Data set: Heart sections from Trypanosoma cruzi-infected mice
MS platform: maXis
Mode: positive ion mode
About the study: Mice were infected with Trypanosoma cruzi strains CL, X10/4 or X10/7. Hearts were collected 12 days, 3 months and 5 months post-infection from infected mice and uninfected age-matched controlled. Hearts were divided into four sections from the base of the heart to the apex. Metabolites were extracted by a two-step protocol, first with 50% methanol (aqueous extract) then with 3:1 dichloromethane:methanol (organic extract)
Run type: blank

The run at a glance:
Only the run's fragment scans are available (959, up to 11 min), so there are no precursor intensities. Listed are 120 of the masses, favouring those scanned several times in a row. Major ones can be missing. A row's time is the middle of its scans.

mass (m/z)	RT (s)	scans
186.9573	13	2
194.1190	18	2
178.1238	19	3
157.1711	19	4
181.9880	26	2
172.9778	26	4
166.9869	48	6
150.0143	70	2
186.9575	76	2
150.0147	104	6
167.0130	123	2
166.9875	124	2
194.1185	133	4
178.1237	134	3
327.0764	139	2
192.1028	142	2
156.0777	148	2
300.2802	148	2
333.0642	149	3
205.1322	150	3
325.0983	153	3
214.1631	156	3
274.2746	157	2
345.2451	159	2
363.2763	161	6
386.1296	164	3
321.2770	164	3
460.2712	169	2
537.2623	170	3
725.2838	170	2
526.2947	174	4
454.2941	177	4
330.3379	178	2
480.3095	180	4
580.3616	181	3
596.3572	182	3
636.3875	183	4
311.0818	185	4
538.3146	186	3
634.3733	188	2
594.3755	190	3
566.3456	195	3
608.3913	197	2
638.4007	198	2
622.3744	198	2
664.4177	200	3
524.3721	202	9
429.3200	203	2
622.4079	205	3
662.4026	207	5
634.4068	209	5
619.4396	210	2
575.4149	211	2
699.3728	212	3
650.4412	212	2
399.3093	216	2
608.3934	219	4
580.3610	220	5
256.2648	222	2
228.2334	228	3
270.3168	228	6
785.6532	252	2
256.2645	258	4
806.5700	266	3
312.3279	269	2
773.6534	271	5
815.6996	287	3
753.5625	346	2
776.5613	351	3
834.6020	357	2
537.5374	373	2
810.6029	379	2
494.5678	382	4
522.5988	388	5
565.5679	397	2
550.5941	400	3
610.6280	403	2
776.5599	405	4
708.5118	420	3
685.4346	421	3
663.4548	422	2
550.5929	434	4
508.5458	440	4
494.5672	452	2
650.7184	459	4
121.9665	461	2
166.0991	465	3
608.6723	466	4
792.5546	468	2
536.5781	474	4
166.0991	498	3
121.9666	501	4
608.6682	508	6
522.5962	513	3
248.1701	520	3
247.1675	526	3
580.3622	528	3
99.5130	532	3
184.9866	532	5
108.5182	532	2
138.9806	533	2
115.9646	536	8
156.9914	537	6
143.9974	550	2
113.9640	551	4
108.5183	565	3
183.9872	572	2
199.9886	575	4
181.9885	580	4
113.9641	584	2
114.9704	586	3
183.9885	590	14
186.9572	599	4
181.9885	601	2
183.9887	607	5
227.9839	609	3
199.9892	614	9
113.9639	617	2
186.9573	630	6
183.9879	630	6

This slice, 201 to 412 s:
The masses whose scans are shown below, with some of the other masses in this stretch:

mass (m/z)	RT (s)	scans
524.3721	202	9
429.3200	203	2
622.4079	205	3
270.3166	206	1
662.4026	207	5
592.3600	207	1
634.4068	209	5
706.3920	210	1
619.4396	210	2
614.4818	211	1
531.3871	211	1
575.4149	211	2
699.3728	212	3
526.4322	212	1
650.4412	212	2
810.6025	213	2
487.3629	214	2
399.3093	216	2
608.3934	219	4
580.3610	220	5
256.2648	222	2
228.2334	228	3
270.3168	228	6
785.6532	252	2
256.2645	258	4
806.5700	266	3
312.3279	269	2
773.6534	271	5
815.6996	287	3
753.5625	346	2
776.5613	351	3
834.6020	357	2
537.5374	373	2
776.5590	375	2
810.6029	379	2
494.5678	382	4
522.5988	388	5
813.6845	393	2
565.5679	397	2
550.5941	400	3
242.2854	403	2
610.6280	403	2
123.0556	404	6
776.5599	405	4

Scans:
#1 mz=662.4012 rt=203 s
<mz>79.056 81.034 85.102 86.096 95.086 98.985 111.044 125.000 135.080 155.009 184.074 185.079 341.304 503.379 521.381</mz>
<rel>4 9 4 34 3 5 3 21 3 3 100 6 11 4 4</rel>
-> Tentative composition C33H61NO10P+.

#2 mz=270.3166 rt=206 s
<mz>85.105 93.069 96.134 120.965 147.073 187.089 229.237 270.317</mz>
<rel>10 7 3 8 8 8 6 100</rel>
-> Tentative composition C18H40N+.

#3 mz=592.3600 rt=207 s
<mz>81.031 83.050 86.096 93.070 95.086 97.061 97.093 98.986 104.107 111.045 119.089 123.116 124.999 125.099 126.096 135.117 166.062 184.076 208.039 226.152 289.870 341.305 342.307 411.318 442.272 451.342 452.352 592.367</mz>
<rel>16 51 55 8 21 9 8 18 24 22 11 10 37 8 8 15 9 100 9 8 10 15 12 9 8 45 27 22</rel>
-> Tentative composition C27H56NNaO9P+. Another ion of the same compound would help confirm this. Confidence 0.83.

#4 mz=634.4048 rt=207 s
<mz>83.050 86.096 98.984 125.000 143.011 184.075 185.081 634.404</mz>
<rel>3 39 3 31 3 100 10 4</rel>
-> A weak lead: PC 24:2;O, C32H60NO9P, [M+H]+. Confidence 0.95.

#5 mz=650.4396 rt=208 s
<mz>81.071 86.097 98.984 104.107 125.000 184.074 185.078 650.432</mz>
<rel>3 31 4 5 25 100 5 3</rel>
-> A weak lead: PC 25:1;O, C33H65NO9P, [M]+. Confidence 0.68.

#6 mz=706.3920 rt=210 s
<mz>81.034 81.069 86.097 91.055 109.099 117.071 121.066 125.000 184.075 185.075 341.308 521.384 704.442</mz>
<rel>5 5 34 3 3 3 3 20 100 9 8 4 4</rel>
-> C34H61NO12P+; most likely C34H60NO12P as [M+H]+. No structure assigned. Confidence 0.77. Likely class: Glycerophospholipids.

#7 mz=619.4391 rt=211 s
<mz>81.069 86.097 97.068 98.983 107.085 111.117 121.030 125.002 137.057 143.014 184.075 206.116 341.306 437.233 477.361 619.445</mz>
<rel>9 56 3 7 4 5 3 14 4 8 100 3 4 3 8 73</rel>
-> By mass alone: 86.097 C5H12N+, 81.069 C6H9+.

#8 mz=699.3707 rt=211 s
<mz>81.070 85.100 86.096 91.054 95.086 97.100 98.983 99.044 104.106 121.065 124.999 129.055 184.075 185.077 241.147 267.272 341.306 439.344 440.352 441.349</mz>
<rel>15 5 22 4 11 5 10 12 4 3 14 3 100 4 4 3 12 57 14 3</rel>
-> Ranked ion formulas (unconfirmed): C44H48FN4O3+ 0.40. By mass alone: 95.086 C7H11+, 86.096 C5H12N+, 81.070 C6H9+.

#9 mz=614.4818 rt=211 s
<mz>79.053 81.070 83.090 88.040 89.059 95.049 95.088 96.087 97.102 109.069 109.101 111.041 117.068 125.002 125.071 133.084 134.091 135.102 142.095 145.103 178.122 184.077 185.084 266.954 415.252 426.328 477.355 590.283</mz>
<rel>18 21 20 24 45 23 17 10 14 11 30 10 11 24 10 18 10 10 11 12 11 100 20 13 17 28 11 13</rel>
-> By mass alone: 109.101 C8H13+, 97.102 C7H13+, 89.059 C4H9O2+, 88.040 C3H6NO2+, 81.070 C6H9+.

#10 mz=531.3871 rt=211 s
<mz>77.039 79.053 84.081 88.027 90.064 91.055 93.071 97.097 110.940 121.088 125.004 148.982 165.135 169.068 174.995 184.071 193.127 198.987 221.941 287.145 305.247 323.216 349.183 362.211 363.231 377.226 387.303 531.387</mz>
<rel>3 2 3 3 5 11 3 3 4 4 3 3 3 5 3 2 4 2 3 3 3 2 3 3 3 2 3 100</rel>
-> By mass alone: 93.071 C7H9+, 91.055 C7H7+, 84.081 C5H10N+, 77.039 C6H5+.

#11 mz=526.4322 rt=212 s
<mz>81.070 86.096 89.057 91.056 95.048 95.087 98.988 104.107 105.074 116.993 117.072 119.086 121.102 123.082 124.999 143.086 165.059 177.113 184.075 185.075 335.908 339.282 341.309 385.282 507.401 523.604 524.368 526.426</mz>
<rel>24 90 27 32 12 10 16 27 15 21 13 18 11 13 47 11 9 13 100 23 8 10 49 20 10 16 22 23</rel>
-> By mass alone: 121.102 C9H13+, 119.086 C9H11+, 104.107 C5H14NO+, 86.096 C5H12N+, 81.070 C6H9+.

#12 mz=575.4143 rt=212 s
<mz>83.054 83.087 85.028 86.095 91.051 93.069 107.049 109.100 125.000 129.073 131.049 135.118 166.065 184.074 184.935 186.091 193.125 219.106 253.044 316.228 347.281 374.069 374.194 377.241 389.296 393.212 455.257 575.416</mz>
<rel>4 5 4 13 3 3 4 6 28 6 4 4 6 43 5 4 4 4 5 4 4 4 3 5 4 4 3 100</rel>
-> By mass alone: 135.118 C10H15+, 85.028 C4H5O2+.

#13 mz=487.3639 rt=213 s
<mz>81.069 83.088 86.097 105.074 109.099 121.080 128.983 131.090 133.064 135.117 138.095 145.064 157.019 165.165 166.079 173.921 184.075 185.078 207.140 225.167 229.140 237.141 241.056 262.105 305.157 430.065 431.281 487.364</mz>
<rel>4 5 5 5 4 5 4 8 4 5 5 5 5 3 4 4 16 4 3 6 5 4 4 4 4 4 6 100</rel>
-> By mass alone: 165.165 C12H21+, 135.117 C10H15+, 86.097 C5H12N+, 81.069 C6H9+.

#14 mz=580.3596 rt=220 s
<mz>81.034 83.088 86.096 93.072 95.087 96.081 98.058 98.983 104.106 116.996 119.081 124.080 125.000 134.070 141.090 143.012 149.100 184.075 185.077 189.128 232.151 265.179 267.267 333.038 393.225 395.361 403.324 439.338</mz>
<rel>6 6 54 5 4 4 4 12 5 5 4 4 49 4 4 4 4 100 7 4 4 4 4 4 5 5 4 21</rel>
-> Tentative composition C28H55NO9P+. This scan alone may not settle the call. Confidence 0.81.

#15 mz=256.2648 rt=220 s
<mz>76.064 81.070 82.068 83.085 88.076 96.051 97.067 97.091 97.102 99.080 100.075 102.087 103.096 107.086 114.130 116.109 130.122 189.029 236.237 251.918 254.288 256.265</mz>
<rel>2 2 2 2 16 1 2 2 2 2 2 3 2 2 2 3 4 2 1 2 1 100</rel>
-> C16H34NO+; most likely C16H33NO as [M+H]+. No structure assigned. Confidence 0.88.
Chance of each structure for C16H33NO [M+H]+:
Palmitamide, CCCCCCCCCCCCCCCC(N)=O: 0.15
other: 0.85

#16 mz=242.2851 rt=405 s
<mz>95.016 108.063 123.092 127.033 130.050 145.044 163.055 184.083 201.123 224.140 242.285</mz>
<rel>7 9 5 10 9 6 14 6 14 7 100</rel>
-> Tentative composition C16H36N+.

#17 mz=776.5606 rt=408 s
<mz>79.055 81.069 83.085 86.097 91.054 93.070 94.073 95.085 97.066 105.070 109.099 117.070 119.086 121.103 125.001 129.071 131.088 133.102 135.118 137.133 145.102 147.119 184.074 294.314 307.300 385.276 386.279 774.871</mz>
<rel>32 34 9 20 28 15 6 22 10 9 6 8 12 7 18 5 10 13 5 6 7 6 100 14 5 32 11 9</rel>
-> Tentative composition C45H79NO7P+. Confidence 0.85. Likely class: Glycerophospholipids.

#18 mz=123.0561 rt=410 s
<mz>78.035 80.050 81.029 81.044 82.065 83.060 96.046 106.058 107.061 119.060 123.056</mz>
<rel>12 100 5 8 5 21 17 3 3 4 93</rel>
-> Likely Nicotinamide, NC(=O)c1cccnc1 (C6H6N2O, [M+H]+). Confidence 0.86. Likely class: Pyridines and derivatives.
Chance of each structure for C6H6N2O [M+H]+:
Nicotinamide, NC(=O)c1cccnc1: 0.86
other: 0.14

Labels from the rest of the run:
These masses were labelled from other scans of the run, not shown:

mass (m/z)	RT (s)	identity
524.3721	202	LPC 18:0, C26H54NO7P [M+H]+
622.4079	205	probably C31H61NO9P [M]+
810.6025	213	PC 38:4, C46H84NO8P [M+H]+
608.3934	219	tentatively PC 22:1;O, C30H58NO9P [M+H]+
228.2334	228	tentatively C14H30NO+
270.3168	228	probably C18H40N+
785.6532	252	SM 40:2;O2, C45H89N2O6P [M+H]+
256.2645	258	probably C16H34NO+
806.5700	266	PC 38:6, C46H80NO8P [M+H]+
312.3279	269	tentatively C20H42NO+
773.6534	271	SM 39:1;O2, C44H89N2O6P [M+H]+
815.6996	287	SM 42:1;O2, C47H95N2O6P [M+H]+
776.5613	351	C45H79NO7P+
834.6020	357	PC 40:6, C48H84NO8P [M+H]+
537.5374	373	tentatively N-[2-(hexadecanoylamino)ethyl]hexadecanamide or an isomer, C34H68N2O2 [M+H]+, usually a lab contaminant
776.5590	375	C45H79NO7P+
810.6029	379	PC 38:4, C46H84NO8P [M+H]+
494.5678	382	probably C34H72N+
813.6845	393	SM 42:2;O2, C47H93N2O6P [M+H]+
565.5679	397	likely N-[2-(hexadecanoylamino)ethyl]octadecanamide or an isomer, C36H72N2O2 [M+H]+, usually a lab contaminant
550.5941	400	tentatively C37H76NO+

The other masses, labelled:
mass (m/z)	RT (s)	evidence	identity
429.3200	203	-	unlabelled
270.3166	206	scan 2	tentatively C18H40N+
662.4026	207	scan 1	tentatively C33H61NO10P+
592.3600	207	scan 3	tentatively C27H56NNaO9P+
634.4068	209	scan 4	tentatively PC 24:2;O, C32H60NO9P [M+H]+
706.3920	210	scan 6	probably C34H60NO12P [M+H]+
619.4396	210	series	likely a PEG-type polymer or detergent, in a series with steps of C2H4O
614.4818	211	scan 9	unlabelled
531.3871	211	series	likely a PEG-type polymer or detergent, in a series with steps of C2H4O
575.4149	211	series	likely a PEG-type polymer or detergent, in a series with steps of C2H4O
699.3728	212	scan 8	unlabelled
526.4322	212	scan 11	unlabelled
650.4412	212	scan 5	tentatively PC 25:1;O, C33H65NO9P [M]+
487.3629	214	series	likely a PEG-type polymer or detergent, in a series with steps of C2H4O
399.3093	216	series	likely a PEG-type polymer or detergent, in a series with steps of C2H4O
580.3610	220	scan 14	tentatively C28H55NO9P+
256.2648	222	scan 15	probably C16H33NO [M+H]+
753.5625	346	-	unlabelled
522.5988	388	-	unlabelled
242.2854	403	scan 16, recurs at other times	tentatively C16H36N+ (perhaps background, or a peak's tail)
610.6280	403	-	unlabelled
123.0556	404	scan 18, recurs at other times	likely Nicotinamide, C6H6N2O [M+H]+ (perhaps background, or a peak's tail)
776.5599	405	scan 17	tentatively C45H79NO7P+